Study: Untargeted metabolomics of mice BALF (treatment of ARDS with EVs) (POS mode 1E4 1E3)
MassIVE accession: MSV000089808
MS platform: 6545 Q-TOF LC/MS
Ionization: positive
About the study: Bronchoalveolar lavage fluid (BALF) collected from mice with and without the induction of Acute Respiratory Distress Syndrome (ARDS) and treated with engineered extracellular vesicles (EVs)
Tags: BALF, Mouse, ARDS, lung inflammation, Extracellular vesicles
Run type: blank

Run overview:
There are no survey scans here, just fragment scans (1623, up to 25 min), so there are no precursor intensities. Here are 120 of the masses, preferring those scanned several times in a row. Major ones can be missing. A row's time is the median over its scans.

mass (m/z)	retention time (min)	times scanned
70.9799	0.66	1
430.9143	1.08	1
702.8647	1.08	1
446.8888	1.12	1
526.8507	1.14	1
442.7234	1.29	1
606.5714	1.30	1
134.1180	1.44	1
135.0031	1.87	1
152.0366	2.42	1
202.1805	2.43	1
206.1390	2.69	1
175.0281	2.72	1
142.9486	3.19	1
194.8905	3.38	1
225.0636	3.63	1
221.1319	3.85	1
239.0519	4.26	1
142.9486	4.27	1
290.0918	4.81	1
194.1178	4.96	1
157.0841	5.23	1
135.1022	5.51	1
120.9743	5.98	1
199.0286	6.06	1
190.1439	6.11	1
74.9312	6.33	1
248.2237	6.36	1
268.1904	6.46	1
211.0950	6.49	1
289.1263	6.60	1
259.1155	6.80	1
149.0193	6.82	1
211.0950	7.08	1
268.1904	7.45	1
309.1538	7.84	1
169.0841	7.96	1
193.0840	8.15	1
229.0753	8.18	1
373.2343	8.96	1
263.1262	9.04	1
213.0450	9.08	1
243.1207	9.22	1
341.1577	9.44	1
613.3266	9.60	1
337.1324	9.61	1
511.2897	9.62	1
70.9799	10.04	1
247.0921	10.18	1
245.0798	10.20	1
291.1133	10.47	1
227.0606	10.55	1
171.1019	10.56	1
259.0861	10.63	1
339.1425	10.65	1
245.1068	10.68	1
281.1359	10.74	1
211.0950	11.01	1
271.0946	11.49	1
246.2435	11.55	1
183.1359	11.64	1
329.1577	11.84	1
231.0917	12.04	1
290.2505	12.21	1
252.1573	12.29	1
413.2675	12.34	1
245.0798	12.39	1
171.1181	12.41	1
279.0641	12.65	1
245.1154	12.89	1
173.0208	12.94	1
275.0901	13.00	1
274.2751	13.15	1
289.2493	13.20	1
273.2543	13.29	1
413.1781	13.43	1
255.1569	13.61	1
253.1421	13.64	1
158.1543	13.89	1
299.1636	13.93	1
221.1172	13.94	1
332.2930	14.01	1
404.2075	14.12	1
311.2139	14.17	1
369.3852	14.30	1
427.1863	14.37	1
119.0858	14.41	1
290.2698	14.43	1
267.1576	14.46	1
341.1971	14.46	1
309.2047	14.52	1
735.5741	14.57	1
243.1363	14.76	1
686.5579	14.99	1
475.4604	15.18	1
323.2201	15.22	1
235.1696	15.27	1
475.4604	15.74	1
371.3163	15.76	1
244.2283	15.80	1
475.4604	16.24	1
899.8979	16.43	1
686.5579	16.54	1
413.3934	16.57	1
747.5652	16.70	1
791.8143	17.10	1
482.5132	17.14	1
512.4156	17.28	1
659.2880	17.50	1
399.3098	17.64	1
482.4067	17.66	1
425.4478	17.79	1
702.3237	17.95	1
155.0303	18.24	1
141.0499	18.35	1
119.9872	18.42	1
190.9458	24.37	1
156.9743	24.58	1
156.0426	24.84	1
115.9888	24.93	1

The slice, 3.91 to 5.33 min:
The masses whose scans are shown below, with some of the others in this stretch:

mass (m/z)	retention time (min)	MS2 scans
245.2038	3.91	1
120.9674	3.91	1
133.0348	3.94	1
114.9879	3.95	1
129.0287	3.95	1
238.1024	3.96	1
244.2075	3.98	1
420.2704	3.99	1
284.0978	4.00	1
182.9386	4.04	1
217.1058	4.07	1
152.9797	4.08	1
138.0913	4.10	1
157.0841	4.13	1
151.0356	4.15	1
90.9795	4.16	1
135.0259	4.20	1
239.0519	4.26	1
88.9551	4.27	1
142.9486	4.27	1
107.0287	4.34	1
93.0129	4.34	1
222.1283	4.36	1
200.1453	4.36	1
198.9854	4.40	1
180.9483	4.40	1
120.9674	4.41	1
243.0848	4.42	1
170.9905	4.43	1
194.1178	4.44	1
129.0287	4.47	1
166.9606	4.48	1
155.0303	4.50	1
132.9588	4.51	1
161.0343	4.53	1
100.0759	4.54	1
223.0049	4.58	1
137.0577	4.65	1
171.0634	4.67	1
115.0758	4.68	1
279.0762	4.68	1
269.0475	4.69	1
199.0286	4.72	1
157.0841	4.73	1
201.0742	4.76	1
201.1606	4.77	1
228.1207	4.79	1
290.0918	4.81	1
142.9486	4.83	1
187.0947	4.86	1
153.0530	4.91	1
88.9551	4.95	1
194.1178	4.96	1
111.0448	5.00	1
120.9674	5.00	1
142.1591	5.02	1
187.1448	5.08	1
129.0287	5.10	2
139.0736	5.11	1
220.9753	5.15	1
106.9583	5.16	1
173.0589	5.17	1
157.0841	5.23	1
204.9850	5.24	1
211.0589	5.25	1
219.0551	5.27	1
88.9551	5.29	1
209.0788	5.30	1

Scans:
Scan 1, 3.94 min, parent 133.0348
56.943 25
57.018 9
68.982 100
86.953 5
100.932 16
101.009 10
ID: Likely magnesium adduct ion: MgC3H9O4+.

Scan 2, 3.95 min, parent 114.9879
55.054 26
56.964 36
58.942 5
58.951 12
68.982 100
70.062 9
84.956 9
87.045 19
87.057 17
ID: Likely inorganic or metal-containing ion.

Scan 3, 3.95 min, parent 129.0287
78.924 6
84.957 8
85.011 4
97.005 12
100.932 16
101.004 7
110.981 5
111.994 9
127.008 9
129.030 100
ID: Likely inorganic or metal-containing ion. This scan alone may not settle the call.

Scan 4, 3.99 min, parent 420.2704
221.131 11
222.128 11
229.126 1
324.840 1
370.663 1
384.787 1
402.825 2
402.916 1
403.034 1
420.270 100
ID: Ranked ion formulas (unconfirmed): C28H35FNO+ 0.86. The first would be C28H34FNO as [M+H]+.

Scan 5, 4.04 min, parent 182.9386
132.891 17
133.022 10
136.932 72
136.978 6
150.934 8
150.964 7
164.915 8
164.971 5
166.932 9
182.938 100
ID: Likely inorganic or metal-containing ion.

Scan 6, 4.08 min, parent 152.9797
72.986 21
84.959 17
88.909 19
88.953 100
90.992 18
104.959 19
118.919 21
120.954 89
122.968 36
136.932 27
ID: Likely inorganic or metal-containing ion.

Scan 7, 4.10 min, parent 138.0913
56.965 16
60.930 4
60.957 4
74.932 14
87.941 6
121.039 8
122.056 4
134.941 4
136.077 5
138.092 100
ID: Ion formula probably C8H12NO+.

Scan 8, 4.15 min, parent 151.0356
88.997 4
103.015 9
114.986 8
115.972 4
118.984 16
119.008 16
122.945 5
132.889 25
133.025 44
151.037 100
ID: Neutral losses: H2O to 133.025, CH4O to 119.008.

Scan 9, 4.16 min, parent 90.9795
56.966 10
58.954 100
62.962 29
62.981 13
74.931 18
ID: Likely inorganic or metal-containing ion.

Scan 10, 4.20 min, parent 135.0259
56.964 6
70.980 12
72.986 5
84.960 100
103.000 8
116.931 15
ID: Likely inorganic or metal-containing ion.

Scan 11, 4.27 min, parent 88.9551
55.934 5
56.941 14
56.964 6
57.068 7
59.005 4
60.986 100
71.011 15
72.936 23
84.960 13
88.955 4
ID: Likely inorganic or metal-containing ion.

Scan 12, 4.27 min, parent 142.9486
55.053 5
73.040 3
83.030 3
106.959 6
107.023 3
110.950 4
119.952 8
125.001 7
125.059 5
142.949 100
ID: Not annotated.

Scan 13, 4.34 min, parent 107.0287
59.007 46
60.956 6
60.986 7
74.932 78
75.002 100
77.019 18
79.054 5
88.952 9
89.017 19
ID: Neutral losses: H2O to 89.017, CH4O to 75.002.

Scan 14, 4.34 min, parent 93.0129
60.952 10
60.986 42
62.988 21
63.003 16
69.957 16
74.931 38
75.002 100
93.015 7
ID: Ion CH5N2OS+, likely [M+H]+ of CH4N2OS; structure open. This scan alone may not settle the call.
Candidates for CH4N2OS [M+H]+, with the chance of each:
hydroxythiourea, NC(=S)NO (0.09)
diazenyl-methyl-oxidosulfanium, C[S+]([O-])N=N (0.06)
hydroxy (1E)-N-aminomethanimidothioate, NN=CSO (0.03)
hydroxy carbamimidothioate, N=C(N)SO (0.03)
something else (0.79)

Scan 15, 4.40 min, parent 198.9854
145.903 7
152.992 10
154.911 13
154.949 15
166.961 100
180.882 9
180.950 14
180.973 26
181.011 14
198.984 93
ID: Likely inorganic or metal-containing ion.

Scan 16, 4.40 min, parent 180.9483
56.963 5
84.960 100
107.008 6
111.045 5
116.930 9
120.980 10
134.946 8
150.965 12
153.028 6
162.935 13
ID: Likely inorganic or metal-containing ion.

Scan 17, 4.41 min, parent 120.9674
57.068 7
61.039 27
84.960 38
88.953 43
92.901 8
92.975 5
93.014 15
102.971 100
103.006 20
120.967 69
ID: Likely inorganic or metal-containing ion.

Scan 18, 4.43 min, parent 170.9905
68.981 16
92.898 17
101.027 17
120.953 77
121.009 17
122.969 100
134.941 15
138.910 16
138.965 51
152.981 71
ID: Likely inorganic or metal-containing ion.

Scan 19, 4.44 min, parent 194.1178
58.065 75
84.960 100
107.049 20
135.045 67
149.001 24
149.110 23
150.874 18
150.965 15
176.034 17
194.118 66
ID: Ion C11H16NO2+, likely [M+H]+ of C11H15NO2; structure open. Much of the strong signal is not assigned to this ion.

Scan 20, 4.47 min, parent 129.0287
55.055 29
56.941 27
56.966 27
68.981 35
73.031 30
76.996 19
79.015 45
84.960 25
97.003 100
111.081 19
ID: Likely inorganic or metal-containing ion. This scan alone may not settle the call.

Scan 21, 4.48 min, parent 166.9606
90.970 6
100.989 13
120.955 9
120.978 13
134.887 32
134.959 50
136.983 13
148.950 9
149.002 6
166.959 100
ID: Likely inorganic or metal-containing ion. This scan alone may not settle the call.

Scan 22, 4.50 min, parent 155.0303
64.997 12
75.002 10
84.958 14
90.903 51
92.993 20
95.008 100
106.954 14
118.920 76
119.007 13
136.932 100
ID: Likely inorganic or metal-containing ion. This scan alone may not settle the call.

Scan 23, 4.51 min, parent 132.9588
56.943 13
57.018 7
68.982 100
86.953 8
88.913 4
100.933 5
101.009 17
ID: Likely inorganic or metal-containing ion.

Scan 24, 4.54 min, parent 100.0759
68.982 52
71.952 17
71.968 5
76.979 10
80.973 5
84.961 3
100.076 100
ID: Ion formula probably C5H10NO+.

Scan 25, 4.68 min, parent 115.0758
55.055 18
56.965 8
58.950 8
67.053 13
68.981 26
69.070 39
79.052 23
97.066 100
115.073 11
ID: Ion C6H11O2+, likely [M+H]+ of C6H10O2; structure open.
Assigned peaks:
97.066 C6H9O+
69.070 C5H9+
67.053 C5H7+
55.055 C4H7+
Candidates for C6H10O2 [M+H]+, with the chance of each:
2-Hexenoic acid, CCCC=CC(=O)O (0.14)
Gamma-Caprolactone, CCC1CCC(=O)O1 (0.09)
4-Methyl-2-pentenoic acid, CC(C)C=CC(=O)O (0.07)
Hexane-2,5-dione, CC(=O)CCC(C)=O (0.07)
3-methyl-2Z-pentenoic acid, CCC(C)=CC(=O)O (0.04)
something else (0.59)

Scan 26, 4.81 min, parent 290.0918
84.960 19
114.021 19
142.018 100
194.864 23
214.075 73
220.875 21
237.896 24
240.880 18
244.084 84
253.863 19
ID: Neutral losses: CH2O2 to 244.084.

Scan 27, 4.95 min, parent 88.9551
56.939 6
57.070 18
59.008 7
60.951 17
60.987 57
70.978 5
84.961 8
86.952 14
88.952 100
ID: Likely inorganic or metal-containing ion.

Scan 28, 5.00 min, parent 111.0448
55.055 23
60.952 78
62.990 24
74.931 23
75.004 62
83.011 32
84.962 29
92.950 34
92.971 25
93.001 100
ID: Ion formula probably C6H7O2+. Much of the strong signal is not assigned to this ion.

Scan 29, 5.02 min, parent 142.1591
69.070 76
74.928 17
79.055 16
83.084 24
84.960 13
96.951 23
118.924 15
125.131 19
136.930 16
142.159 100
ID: The ion is C9H20N+.

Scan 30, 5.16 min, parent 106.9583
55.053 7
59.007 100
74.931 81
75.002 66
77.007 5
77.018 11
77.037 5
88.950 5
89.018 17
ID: Neutral losses: CH4O to 74.931.

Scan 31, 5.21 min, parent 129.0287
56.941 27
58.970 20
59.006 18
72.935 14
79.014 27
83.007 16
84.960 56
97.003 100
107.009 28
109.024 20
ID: Likely inorganic or metal-containing ion. This scan alone may not settle the call.

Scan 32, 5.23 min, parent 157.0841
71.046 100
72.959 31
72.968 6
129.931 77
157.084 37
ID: The ion is C6H14NaO3+. This ion alone may not settle the call.

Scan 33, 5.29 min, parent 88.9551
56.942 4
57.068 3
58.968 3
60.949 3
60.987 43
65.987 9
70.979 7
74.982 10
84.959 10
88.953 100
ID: Likely inorganic or metal-containing ion.

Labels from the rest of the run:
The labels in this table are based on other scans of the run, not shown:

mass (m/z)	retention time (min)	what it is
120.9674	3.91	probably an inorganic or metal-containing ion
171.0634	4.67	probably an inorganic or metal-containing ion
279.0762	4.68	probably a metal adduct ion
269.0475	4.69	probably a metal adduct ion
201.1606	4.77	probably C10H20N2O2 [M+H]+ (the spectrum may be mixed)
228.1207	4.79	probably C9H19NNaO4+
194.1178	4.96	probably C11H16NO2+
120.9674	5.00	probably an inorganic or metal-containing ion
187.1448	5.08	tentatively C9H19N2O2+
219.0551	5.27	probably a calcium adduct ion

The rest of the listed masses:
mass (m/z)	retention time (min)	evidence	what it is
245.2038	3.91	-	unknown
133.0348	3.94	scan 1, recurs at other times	probably a magnesium adduct ion (perhaps background, or a peak's tail)
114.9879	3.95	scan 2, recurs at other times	probably an inorganic or metal-containing ion (perhaps background, or a peak's tail)
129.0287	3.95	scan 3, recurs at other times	probably an inorganic or metal-containing ion (perhaps background, or a peak's tail)
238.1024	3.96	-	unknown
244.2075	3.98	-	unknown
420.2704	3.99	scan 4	unknown
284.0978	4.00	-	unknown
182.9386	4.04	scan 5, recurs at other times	probably an inorganic or metal-containing ion (perhaps background, or a peak's tail)
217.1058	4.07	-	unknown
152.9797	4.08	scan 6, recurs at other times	probably an inorganic or metal-containing ion (perhaps background, or a peak's tail)
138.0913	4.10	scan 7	tentatively C8H12NO+
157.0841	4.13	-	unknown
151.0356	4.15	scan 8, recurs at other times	unknown (perhaps background, or a peak's tail)
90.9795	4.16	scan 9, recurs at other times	probably an inorganic or metal-containing ion (perhaps background, or a peak's tail)
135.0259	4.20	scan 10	probably an inorganic or metal-containing ion
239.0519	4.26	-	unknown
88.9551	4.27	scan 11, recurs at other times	probably an inorganic or metal-containing ion (perhaps background, or a peak's tail)
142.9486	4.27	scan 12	unknown
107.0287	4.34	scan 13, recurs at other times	unknown (perhaps background, or a peak's tail)
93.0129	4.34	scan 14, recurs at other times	probably CH4N2OS [M+H]+ (perhaps background, or a peak's tail)
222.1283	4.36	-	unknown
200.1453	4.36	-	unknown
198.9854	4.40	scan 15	probably an inorganic or metal-containing ion
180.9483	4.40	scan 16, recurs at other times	probably an inorganic or metal-containing ion (perhaps background, or a peak's tail)
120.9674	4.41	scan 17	probably an inorganic or metal-containing ion
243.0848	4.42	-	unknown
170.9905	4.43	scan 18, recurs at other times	probably an inorganic or metal-containing ion (perhaps background, or a peak's tail)
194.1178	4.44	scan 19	probably C11H15NO2 [M+H]+ (the spectrum may be mixed)
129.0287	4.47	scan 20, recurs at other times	probably an inorganic or metal-containing ion (perhaps background, or a peak's tail)
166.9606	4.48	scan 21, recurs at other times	probably an inorganic or metal-containing ion (perhaps background, or a peak's tail)
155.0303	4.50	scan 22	probably an inorganic or metal-containing ion
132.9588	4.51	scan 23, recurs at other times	probably an inorganic or metal-containing ion (perhaps background, or a peak's tail)
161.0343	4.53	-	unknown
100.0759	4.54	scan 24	tentatively C5H10NO+
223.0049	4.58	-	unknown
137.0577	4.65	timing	probably [M+Na]+ of the molecule that gives 115.0758 (C6H10O2)
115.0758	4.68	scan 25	probably C6H10O2 [M+H]+
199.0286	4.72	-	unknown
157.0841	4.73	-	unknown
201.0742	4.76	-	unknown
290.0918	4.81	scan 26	unknown
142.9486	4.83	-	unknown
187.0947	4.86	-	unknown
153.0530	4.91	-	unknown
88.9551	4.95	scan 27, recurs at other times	probably an inorganic or metal-containing ion (perhaps background, or a peak's tail)
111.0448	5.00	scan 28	tentatively C6H7O2+ (the spectrum may be mixed)
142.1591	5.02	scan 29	probably C9H20N+
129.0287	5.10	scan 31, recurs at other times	probably an inorganic or metal-containing ion (perhaps background, or a peak's tail)
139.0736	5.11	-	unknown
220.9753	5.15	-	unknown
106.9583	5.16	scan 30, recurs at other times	unknown (perhaps background, or a peak's tail)
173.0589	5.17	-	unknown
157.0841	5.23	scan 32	probably C6H14NaO3+
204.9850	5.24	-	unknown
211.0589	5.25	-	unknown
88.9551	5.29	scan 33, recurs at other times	probably an inorganic or metal-containing ion (perhaps background, or a peak's tail)
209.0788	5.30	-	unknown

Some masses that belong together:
- At 4.68 min, 2 masses probably come from one molecule, C6H10O2: 115.0758 [M+H]+ and 137.0577 [M+Na]+.